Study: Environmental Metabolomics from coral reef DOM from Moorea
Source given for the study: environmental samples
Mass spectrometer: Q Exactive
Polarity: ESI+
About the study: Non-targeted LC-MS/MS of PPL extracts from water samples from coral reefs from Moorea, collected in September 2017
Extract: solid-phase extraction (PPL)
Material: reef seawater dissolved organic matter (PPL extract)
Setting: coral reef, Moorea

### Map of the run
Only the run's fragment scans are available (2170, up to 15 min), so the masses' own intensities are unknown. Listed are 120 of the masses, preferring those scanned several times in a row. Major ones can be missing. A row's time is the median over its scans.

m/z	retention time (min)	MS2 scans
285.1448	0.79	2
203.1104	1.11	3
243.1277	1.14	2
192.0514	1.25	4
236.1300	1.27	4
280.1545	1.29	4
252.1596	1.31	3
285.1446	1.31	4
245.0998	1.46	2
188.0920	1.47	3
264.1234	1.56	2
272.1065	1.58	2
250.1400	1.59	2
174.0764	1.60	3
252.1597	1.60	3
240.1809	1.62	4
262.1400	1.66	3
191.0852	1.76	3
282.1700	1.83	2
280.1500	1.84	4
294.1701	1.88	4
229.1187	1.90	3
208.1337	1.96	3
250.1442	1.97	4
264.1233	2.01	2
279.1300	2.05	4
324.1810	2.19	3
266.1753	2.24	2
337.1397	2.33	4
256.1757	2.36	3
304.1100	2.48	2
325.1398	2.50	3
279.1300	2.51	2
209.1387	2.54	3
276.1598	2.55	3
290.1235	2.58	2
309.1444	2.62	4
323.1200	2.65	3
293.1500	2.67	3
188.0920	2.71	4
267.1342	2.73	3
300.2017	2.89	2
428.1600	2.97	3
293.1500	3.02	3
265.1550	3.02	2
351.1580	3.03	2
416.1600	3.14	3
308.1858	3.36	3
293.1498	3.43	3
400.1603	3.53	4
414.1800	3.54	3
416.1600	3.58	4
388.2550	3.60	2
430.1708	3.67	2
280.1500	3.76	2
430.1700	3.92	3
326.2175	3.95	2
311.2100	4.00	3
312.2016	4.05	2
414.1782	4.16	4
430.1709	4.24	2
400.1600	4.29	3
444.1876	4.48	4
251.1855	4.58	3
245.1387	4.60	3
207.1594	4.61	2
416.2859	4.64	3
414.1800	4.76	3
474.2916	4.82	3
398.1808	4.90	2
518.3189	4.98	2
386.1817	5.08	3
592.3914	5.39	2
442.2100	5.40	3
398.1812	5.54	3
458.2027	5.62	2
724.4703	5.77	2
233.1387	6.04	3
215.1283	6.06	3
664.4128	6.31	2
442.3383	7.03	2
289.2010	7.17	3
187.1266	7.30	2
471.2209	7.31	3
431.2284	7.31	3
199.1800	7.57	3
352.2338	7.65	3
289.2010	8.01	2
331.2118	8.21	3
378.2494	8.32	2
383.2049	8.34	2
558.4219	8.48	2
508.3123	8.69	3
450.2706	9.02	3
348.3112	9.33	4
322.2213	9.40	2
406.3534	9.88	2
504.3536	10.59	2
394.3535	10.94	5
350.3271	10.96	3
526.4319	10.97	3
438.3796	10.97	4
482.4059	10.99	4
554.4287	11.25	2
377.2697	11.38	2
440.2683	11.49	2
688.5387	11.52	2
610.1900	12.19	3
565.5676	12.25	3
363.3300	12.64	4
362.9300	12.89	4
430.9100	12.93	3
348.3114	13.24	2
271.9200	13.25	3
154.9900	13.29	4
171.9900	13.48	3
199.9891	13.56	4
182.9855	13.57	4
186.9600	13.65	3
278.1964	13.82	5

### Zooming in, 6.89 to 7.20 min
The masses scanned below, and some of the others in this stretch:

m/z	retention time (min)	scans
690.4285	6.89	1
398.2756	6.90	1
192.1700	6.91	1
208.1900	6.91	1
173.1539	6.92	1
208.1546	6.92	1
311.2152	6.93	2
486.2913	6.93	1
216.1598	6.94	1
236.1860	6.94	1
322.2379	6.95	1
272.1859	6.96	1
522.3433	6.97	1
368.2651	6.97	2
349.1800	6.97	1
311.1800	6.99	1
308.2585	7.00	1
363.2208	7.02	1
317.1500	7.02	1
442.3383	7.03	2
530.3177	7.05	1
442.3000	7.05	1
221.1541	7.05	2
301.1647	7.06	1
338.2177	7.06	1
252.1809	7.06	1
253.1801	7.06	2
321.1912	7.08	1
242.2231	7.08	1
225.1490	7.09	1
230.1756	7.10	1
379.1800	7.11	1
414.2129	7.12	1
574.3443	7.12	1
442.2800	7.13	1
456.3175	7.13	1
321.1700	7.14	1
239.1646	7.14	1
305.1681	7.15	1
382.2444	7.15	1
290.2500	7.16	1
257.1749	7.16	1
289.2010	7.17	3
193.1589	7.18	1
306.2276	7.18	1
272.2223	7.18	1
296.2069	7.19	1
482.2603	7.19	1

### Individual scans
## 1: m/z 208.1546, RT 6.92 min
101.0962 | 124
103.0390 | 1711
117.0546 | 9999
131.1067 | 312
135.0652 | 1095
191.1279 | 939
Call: Likely formula C9H18O4 ([M+NH4]+, ion C9H22NO4+). Some main peaks are unassigned, so the spectrum may be mixed.

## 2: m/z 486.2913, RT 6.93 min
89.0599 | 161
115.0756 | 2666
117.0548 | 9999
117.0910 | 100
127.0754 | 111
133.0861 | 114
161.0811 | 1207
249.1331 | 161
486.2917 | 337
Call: Likely formula C21H40O11 ([M+NH4]+, ion C21H44NO11+). Confidence 0.96.
Candidates, with the chance of each: C=COCCOCCOCCOCCOCCOCCOCCOCCOCC(=O)OC as [M+NH4]+ 0.50; COC(=O)COCCOCCOCCOCCOCCOCCOCCOCCOCCN as [M+H]+ 0.05; something else 0.45
Peak assignments: 486.2917 = C21H44NO11+ (precursor); 161.0811 = C7H13O4+; 117.0548 = C5H9O3+; 115.0756 = C6H11O2+

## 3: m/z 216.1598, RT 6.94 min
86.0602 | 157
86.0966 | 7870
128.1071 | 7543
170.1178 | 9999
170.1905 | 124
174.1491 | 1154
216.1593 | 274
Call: Ethyl 3-(N-butylacetamido)propionate, CCCCN(CCC(=O)OCC)C(C)=O; C11H21NO3, [M+H]+. No standard was run. Confidence 0.96. Class: Carboxylic acids and derivatives.
Candidates for C11H21NO3 [M+H]+, with the chance of each: Ethyl 3-(N-butylacetamido)propionate, CCCCN(CCC(=O)OCC)C(C)=O 0.96; something else 0.04
Peak assignments: 216.1593 = C11H22NO3+ (precursor); 174.1491 = C9H20NO2+ loss of C2H2O; 170.1178 = C9H16NO2+ loss of C2H6O; 128.1071 = C7H14NO+ loss of C4H8O2; 86.0966 = C5H12N+ loss of C6H10O3

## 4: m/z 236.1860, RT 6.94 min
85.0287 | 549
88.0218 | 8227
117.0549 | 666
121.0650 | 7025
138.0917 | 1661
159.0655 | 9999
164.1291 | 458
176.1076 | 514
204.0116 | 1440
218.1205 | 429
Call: No formula scored well. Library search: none.

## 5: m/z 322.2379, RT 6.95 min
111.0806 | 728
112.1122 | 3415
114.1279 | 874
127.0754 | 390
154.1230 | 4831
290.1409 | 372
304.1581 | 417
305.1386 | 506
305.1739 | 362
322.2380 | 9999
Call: The ion is C19H32NO3+. Confidence 0.97.
Peak assignments: 322.2380 = C19H32NO3+ (precursor); 154.1230 = C9H16NO+ loss of C10H16O2; 127.0754 = C7H11O2+ loss of C12H21NO; 114.1279 = C7H16N+; 112.1122 = C7H14N+; 111.0806 = C7H11O+

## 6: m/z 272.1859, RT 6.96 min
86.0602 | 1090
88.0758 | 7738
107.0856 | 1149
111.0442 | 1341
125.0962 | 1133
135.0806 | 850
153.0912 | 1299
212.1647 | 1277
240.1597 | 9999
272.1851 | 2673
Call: Likely formula C14H25NO4 ([M+H]+, ion C14H26NO4+). Confidence 0.98.
Peak assignments: 272.1851 = C14H26NO4+ (precursor); 240.1597 = C13H22NO3+ loss of CH4O; 212.1647 = C12H22NO2+ loss of C2H4O2; 153.0912 = C9H13O2+ loss of C5H13NO2; 135.0806 = C9H11O+; 125.0962 = C8H13O+ loss of C6H13NO3; 111.0442 = C6H7O2+ loss of C8H19NO2; 107.0856 = C8H11+ loss of C6H15NO4; 88.0758 = C4H10NO+ loss of C10H16O3; 86.0602 = C4H8NO+ loss of C10H18O3

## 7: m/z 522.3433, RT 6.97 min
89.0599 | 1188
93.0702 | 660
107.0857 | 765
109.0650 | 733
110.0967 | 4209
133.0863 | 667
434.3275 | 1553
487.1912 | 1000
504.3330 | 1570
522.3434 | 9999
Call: The ion is C29H48NO7+. Confidence 0.99.
Peak assignments: 522.3434 = C29H48NO7+ (precursor); 504.3330 = C29H46NO6+ loss of H2O; 434.3275 = C26H44NO4+ loss of C3H4O3; 110.0967 = C7H12N+; 109.0650 = C7H9O+; 107.0857 = C8H11+; 93.0702 = C7H9+

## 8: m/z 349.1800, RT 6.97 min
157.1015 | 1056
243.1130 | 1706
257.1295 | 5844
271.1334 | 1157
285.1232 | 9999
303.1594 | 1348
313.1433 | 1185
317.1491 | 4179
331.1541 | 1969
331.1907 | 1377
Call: Reads as calcium adduct ion (CaC17H29N2O3+). Confidence 0.54.

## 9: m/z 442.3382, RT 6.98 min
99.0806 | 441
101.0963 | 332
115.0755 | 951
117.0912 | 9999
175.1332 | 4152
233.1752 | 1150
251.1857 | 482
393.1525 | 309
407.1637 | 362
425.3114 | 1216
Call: Likely PPG (7), CC(O)COC(C)COC(C)COC(C)COC(C)COC(C)COC(C)CO (C21H44O8, [M+NH4]+). Confidence 0.74. Class: Organooxygen compounds.
Candidates for C21H44O8 [M+NH4]+, with the chance of each: PPG (7), CC(O)COC(C)COC(C)COC(C)COC(C)COC(C)COC(C)CO 0.74; CC(O)COCC(C)OCC(C)OCC(C)OCC(C)OCC(C)OCC(C)O 0.04; something else 0.22
Peak assignments: 425.3114 = C21H45O8+ loss of NH3; 251.1857 = C12H27O5+ loss of C9H21NO3; 233.1752 = C12H25O4+; 175.1332 = C9H19O3+; 117.0912 = C6H13O2+; 115.0755 = C6H11O2+; 99.0806 = C6H11O+

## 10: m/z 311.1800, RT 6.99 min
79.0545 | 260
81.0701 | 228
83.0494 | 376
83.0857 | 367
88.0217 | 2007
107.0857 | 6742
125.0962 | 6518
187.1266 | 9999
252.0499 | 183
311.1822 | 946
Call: By mass alone: 125.0962 C8H13O+, 107.0857 C8H11+. Formula candidates: C16H27N2O2S+, score 0.10. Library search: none.

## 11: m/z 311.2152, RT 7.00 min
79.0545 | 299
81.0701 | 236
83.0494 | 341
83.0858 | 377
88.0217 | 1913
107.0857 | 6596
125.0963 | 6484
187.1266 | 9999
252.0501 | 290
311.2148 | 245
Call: By mass alone: 125.0963 C8H13O+, 107.0857 C8H11+. Formula candidates: C17H31N2OS+, score 0.13. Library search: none.

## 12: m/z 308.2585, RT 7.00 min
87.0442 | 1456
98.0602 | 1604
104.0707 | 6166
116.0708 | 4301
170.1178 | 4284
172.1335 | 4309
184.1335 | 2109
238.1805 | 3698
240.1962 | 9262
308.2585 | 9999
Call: The ion is C19H34NO2+. Confidence 1.00.
Peak assignments: 308.2585 = C19H34NO2+ (precursor); 240.1962 = C14H26NO2+ loss of C5H8; 238.1805 = C14H24NO2+ loss of C5H10; 184.1335 = C10H18NO2+ loss of C9H16; 172.1335 = C9H18NO2+ loss of C10H16; 170.1178 = C9H16NO2+ loss of C10H18; 116.0708 = C5H10NO2+ loss of C14H24; 104.0707 = C4H10NO2+; 98.0602 = C5H8NO+; 87.0442 = C4H7O2+

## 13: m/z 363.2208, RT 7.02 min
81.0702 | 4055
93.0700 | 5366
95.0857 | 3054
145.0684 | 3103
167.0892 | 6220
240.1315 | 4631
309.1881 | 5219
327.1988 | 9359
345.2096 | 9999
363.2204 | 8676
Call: Tentative composition C18H35O5S+. Confidence 0.59.
Peak assignments: 363.2204 = C18H35O5S+ (precursor); 345.2096 = C18H33O4S+ loss of H2O; 327.1988 = C18H31O3S+ loss of 2 H2O; 309.1881 = C18H29O2S+ loss of 3 H2O; 167.0892 = C10H15S+; 145.0684 = C7H13OS+; 95.0857 = C7H11+; 93.0700 = C7H9+; 81.0702 = C6H9+

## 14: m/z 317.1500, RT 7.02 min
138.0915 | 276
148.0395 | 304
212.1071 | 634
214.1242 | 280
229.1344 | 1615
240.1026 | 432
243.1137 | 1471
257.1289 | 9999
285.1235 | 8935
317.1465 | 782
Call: Likely formula C17H20N2O4 ([M+H]+, ion C17H21N2O4+). Confidence 0.84.
Peak assignments: 317.1465 = C17H21N2O4+ (precursor); 285.1235 = C16H17N2O3+ loss of CH4O; 257.1289 = C15H17N2O2+ loss of C2H4O2; 243.1137 = C14H15N2O2+ loss of C3H6O2; 240.1026 = C15H14NO2+ loss of C2H7NO2; 229.1344 = C14H17N2O+ loss of C3H4O3; 212.1071 = C14H14NO+ loss of C3H7NO3

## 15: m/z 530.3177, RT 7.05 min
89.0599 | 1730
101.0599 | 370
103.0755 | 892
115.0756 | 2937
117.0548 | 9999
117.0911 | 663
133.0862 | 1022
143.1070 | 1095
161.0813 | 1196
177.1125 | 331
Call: Likely formula C23H44O12 ([M+NH4]+, ion C23H48NO12+). Confidence 0.92. Class: Carboxylic acids and derivatives.
Candidates, with the chance of each: C=COCCOCCOCCOCCOCCOCCOCCOCCOCCOCC(=O)OC as [M+NH4]+ 0.39; COC(=O)COCCOCCOCCOCCOCCOCCOCCOCCOCCOCCN as [M+H]+ 0.03; COC(=O)COCCOCCOCCOCCOCCOCCOCCOCC(=O)OC(C)(C)C as [M+NH4]+ 0.03; something else 0.55
Peak assignments: 161.0813 = C7H13O4+; 143.1070 = C8H15O2+; 133.0862 = C6H13O3+; 117.0911 = C6H13O2+; 117.0548 = C5H9O3+; 115.0756 = C6H11O2+; 103.0755 = C5H11O2+; 89.0599 = C4H9O2+

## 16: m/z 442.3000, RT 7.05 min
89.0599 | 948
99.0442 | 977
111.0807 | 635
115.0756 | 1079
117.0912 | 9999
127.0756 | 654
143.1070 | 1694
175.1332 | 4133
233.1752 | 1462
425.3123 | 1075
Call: Likely formula C20H40O9 ([M+NH4]+, ion C20H44NO9+). Confidence 0.87.
Peak assignments: 233.1752 = C12H25O4+; 175.1332 = C9H19O3+; 143.1070 = C8H15O2+; 127.0756 = C7H11O2+; 117.0912 = C6H13O2+; 115.0756 = C6H11O2+; 111.0807 = C7H11O+; 99.0442 = C5H7O2+; 89.0599 = C4H9O2+

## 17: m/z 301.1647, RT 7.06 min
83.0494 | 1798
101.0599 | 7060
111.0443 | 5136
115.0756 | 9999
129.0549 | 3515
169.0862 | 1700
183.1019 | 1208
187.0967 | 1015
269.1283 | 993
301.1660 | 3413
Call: Tentative composition C15H25O6+. Another ion of the same compound would help confirm this. Confidence 0.76.
Peak assignments: 301.1660 = C15H25O6+ (precursor); 187.0967 = C9H15O4+ loss of C6H10O2; 183.1019 = C10H15O3+ loss of C5H10O3; 169.0862 = C9H13O3+ loss of C6H12O3; 129.0549 = C6H9O3+ loss of C9H16O3; 115.0756 = C6H11O2+ loss of C9H14O4; 111.0443 = C6H7O2+ loss of C9H18O4; 101.0599 = C5H9O2+; 83.0494 = C5H7O+

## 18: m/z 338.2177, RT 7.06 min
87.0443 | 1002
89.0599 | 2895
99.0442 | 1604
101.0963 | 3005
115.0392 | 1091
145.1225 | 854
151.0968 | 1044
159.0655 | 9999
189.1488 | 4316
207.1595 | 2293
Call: Likely formula C15H28O7 ([M+NH4]+, ion C15H32NO7+). Confidence 0.99.
Candidates for C15H28O7 [M+NH4]+, with the chance of each: CCCCOCCOCCOCCOC(=O)CCCC(=O)O (in silico) 0.07; CCCCOCCOCCOCCOC(=O)C(C)OC(C)=O (in silico) 0.04; something else 0.89
Peak assignments: 207.1595 = C10H23O4+ loss of C5H9NO3; 189.1488 = C10H21O3+ loss of C5H11NO4; 159.0655 = C7H11O4+; 151.0968 = C6H15O4+ loss of C9H17NO3; 145.1225 = C8H17O2+ loss of C7H15NO5; 115.0392 = C5H7O3+; 101.0963 = C6H13O+; 99.0442 = C5H7O2+; 89.0599 = C4H9O2+; 87.0443 = C4H7O2+

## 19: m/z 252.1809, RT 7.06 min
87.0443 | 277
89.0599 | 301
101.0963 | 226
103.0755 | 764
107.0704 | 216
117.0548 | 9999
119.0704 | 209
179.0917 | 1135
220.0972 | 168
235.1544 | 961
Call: The ion is C11H26NO5+. Confidence 1.00. Class: Carboxylic acids and derivatives.
Peak assignments: 235.1544 = C11H23O5+ loss of NH3; 179.0917 = C7H15O5+ loss of C4H11N; 117.0548 = C5H9O3+; 103.0755 = C5H11O2+ loss of C6H15NO3

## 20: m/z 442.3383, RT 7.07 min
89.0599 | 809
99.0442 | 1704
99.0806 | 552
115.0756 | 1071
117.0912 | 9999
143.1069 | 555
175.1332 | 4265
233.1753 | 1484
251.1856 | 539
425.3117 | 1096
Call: Likely PPG (7), CC(O)COC(C)COC(C)COC(C)COC(C)COC(C)COC(C)CO (C21H44O8, [M+NH4]+). Confidence 0.73. Class: Organooxygen compounds.
Candidates for C21H44O8 [M+NH4]+, with the chance of each: PPG (7), CC(O)COC(C)COC(C)COC(C)COC(C)COC(C)COC(C)CO 0.73; CC(O)COCC(C)OCC(C)OCC(C)OCC(C)OCC(C)OCC(C)O 0.04; something else 0.23
Peak assignments: 425.3117 = C21H45O8+ loss of NH3; 251.1856 = C12H27O5+ loss of C9H21NO3; 233.1753 = C12H25O4+; 175.1332 = C9H19O3+; 143.1069 = C8H15O2+; 117.0912 = C6H13O2+; 115.0756 = C6H11O2+; 99.0806 = C6H11O+; 99.0442 = C5H7O2+; 89.0599 = C4H9O2+

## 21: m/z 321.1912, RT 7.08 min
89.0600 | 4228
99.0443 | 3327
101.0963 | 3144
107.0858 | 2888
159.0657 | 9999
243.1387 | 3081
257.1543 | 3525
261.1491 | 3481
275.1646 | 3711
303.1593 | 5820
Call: Likely formula C15H28O7 ([M+H]+, ion C15H29O7+). This scan alone may not settle the call. Confidence 0.92.
Peak assignments: 159.0657 = C7H11O4+ loss of C8H18O3; 107.0858 = C8H11+; 101.0963 = C6H13O+; 99.0443 = C5H7O2+; 89.0600 = C4H9O2+

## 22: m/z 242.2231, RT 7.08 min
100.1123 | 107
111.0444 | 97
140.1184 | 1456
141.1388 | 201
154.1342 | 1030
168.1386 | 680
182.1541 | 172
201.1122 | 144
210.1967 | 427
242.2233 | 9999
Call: Likely formula C13H27N3O ([M+H]+, ion C13H28N3O+). Confidence 0.72.
Peak assignments: 242.2233 = C13H28N3O+ (precursor); 210.1967 = C12H24N3+ loss of CH4O; 182.1541 = C11H20NO+ loss of C2H8N2; 168.1386 = C10H18NO+ loss of C3H10N2; 154.1342 = C8H16N3+ loss of C5H12O; 141.1388 = C8H17N2+ loss of C5H11NO; 140.1184 = C7H14N3+ loss of C6H14O; 100.1123 = C6H14N+ loss of C7H14N2O

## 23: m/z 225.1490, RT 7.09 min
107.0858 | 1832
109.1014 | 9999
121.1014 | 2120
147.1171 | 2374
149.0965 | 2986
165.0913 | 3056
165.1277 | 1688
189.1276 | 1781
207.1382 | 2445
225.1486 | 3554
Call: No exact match. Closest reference: 7-methylidene-10-oxo-4-propan-2-ylundec-5-enoic acid, C=C(C=CC(CCC(=O)O)C(C)C)CCC(C)=O ([M+H]+ 253.1798), shifted by -28.0313 (-C2H4). 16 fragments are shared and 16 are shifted. Likely C13H20O3, observed as [M+H]+. The link is tentative.
Peak assignments: 225.1486 = C13H21O3+ (precursor); 207.1382 = C13H19O2+ loss of H2O; 189.1276 = C13H17O+ loss of 2 H2O; 165.1277 = C11H17O+ loss of C2H4O2; 165.0913 = C10H13O2+ loss of C3H8O; 149.0965 = C10H13O+ loss of C3H8O2; 147.1171 = C11H15+ loss of C2H6O3; 121.1014 = C9H13+ loss of C4H8O3; 109.1014 = C8H13+ loss of C5H8O3; 107.0858 = C8H11+ loss of C5H10O3

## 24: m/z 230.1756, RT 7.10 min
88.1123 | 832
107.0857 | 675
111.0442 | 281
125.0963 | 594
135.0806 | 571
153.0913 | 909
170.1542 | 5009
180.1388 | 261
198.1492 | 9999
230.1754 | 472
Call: Likely formula C12H23NO3 ([M+H]+, ion C12H24NO3+). Confidence 0.98. Class: Fatty Acyls.
Peak assignments: 230.1754 = C12H24NO3+ (precursor); 198.1492 = C11H20NO2+ loss of CH4O; 170.1542 = C10H20NO+ loss of C2H4O2; 153.0913 = C9H13O2+; 135.0806 = C9H11O+; 125.0963 = C8H13O+ loss of C4H11NO2; 107.0857 = C8H11+; 88.1123 = C5H14N+ loss of C7H10O3

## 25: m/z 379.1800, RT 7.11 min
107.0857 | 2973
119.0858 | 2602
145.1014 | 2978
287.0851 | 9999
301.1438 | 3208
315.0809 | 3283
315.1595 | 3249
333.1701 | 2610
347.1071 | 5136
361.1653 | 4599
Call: By mass alone: 145.1014 C11H13+, 119.0858 C9H11+, 107.0857 C8H11+. No formula scored well. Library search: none.

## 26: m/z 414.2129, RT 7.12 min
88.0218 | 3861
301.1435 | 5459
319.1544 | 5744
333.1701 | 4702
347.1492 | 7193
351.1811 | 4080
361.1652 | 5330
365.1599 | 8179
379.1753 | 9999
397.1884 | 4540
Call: Likely formula C20H28O8 ([M+NH4]+, ion C20H32NO8+). Confidence 0.92.
Peak assignments: 379.1753 = C20H27O7+ loss of H2O + NH3; 365.1599 = C19H25O7+; 361.1652 = C20H25O6+ loss of 2 H2O + NH3; 351.1811 = C19H27O6+ loss of CH5NO2; 347.1492 = C19H23O6+; 333.1701 = C19H25O5+; 319.1544 = C18H23O5+; 301.1435 = C18H21O4+

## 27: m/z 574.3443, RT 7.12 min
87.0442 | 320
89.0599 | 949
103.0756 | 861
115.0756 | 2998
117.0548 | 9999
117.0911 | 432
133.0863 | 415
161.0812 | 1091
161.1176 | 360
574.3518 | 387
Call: Likely formula C25H48O13 ([M+NH4]+, ion C25H52NO13+). Confidence 0.96.
Candidates, with the chance of each: C=COCCOCCOCCOCCOCCOCCOCCOCCOCCOCCOCC(=O)OC as [M+NH4]+ 0.42; CCCC(=O)OCCOCCOCCOCCOCCOCCOCCOCCOCCOCC(=O)OC as [M+NH4]+ 0.08; C=COCCOCCOCCOCCOCCOCCOCCOCCOCCOCCOCCC(=O)O as [M+NH4]+ 0.08; COC(=O)COCCOCCOCCOCCOCCOCCOCCOCCOCC(=O)OC(C)(C)C as [M+NH4]+ 0.04; COC(=O)COCCOCCOCCOCCOCCOCCOCCOCCOCCOCCOCCN as [M+H]+ 0.04; something else 0.34
Peak assignments: 161.0812 = C7H13O4+; 133.0863 = C6H13O3+; 117.0911 = C6H13O2+; 117.0548 = C5H9O3+; 115.0756 = C6H11O2+; 103.0756 = C5H11O2+; 89.0599 = C4H9O2+

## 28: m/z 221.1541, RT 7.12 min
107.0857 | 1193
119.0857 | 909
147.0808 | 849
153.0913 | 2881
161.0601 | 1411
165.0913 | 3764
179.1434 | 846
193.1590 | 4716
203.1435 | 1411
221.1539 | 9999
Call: The ion is C14H21O2+. Confidence 1.00.
Peak assignments: 221.1539 = C14H21O2+ (precursor); 203.1435 = C14H19O+ loss of H2O; 193.1590 = C13H21O+ loss of CO; 179.1434 = C12H19O+ loss of C2H2O; 165.0913 = C10H13O2+ loss of C4H8; 153.0913 = C9H13O2+ loss of C5H8; 147.0808 = C10H11O+ loss of C4H10O; 119.0857 = C9H11+ loss of C5H10O2; 107.0857 = C8H11+ loss of C6H10O2

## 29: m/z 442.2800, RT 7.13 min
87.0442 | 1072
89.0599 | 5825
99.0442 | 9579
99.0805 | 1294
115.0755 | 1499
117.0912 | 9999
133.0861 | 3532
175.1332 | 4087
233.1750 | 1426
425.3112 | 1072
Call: Tentative composition C23H40NO7+. This spectrum alone may not be enough to confirm it. Confidence 0.63.
Peak assignments: 233.1750 = C12H25O4+; 175.1332 = C9H19O3+; 133.0861 = C6H13O3+; 117.0912 = C6H13O2+; 115.0755 = C6H11O2+; 99.0805 = C6H11O+; 99.0442 = C5H7O2+; 89.0599 = C4H9O2+; 87.0442 = C4H7O2+

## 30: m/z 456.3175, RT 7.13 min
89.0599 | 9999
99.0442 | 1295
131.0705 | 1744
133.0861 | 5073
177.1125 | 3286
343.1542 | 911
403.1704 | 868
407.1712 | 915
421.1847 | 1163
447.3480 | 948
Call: Likely formula C21H42O9 ([M+NH4]+, ion C21H46NO9+). This scan alone may not settle the call. Confidence 0.90.
Peak assignments: 177.1125 = C8H17O4+; 133.0861 = C6H13O3+; 131.0705 = C6H11O3+; 99.0442 = C5H7O2+; 89.0599 = C4H9O2+

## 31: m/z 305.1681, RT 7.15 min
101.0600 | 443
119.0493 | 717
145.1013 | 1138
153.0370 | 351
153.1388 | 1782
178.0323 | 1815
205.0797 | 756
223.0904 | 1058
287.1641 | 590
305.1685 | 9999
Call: By mass alone: 153.1388 C9H17N2+, 145.1013 C11H13+, 101.0600 C5H9O2+. No formula scored well. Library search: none.

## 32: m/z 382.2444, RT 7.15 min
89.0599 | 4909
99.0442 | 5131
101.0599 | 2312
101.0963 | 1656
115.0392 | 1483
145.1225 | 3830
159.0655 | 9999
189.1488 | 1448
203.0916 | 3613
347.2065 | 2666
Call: Likely formula C17H32O8 ([M+NH4]+, ion C17H36NO8+). Confidence 1.00. Class: Carboxylic acids and derivatives.
Candidates for C17H32O8 [M+NH4]+, with the chance of each: CCCCOCCOCCOCCOCCOC(=O)CCCC(=O)O (in silico) 0.16; something else 0.84
Peak assignments: 347.2065 = C17H31O7+ loss of H2O + NH3; 203.0916 = C9H15O5+; 189.1488 = C10H21O3+ loss of C7H15NO5; 159.0655 = C7H11O4+; 145.1225 = C8H17O2+; 115.0392 = C5H7O3+; 101.0963 = C6H13O+; 101.0599 = C5H9O2+; 99.0442 = C5H7O2+; 89.0599 = C4H9O2+

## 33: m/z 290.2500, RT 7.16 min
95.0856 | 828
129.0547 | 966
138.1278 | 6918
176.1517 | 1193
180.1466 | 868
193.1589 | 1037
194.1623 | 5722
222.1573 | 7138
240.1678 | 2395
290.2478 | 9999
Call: No formula scored well. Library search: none.

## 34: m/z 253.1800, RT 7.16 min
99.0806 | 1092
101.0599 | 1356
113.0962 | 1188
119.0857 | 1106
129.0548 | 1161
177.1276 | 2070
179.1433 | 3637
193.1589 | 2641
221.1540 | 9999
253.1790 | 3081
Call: Level 3: related to the [M+H]+ ion of Methyl jasmonate, CCC=CCC1C(=O)CCC1CC(=O)OC, with +C2H4 (+28.0313 Da). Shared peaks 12, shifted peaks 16. Likely C15H24O3, observed as [M+H]+. Treat the relationship as a lead only.
Peak assignments: 253.1790 = C15H25O3+ (precursor); 221.1540 = C14H21O2+ loss of CH4O; 193.1589 = C13H21O+ loss of C2H4O2; 179.1433 = C12H19O+ loss of C3H6O2; 177.1276 = C12H17O+ loss of C3H8O2; 119.0857 = C9H11+ loss of C6H14O3; 113.0962 = C7H13O+ loss of C8H12O2

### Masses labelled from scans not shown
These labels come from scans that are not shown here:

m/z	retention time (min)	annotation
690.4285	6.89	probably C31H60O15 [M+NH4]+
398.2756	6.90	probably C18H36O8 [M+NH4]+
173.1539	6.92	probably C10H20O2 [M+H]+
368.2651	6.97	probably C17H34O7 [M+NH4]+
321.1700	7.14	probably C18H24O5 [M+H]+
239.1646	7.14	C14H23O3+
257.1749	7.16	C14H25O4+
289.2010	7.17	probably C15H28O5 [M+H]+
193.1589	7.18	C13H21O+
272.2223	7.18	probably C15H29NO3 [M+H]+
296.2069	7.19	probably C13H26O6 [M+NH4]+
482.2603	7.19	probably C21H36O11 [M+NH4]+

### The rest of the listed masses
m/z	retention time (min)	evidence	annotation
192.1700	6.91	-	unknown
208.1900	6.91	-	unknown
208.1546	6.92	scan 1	probably C9H18O4 [M+NH4]+ (the spectrum may be mixed)
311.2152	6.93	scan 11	unknown
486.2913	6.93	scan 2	probably C21H40O11 [M+NH4]+, in a PEG-type series, so probably a contaminant
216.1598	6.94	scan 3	Ethyl 3-(N-butylacetamido)propionate, C11H21NO3 [M+H]+
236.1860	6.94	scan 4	unknown
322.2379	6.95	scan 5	C19H32NO3+
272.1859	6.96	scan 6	probably C14H25NO4 [M+H]+
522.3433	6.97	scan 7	C29H48NO7+
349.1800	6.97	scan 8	probably a calcium adduct ion
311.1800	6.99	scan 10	unknown
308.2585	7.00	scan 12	C19H34NO2+
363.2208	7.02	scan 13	tentatively C18H35O5S+
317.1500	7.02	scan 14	probably C17H20N2O4 [M+H]+
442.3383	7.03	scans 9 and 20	likely PPG (7), C21H44O8 [M+NH4]+, usually a lab contaminant
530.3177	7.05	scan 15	probably C23H44O12 [M+NH4]+, in a PEG-type series, so probably a contaminant
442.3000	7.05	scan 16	probably C20H40O9 [M+NH4]+
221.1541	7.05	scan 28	C14H21O2+
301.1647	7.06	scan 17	tentatively C15H25O6+
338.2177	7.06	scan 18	probably C15H28O7 [M+NH4]+
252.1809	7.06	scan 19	C11H26NO5+
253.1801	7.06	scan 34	probably C15H24O3 [M+H]+
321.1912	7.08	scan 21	probably C15H28O7 [M+H]+
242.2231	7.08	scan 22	probably C13H27N3O [M+H]+
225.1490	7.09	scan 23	probably C13H20O3 [M+H]+
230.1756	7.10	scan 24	probably C12H23NO3 [M+H]+
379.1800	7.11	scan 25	unknown
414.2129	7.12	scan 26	probably C20H28O8 [M+NH4]+
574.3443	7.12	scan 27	probably C25H48O13 [M+NH4]+, in a PEG-type series, so probably a contaminant
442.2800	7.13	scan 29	tentatively C23H40NO7+
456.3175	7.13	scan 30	probably C21H42O9 [M+NH4]+
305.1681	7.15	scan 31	unknown
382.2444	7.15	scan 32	probably C17H32O8 [M+NH4]+
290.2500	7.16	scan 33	unknown
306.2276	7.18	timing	probably [M+NH4]+ of the molecule that gives 289.2010 (C15H28O5)

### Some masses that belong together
- At 7.17 min, 2 masses probably come from one molecule, C15H28O5: 289.2010 [M+H]+ and 306.2276 [M+NH4]+.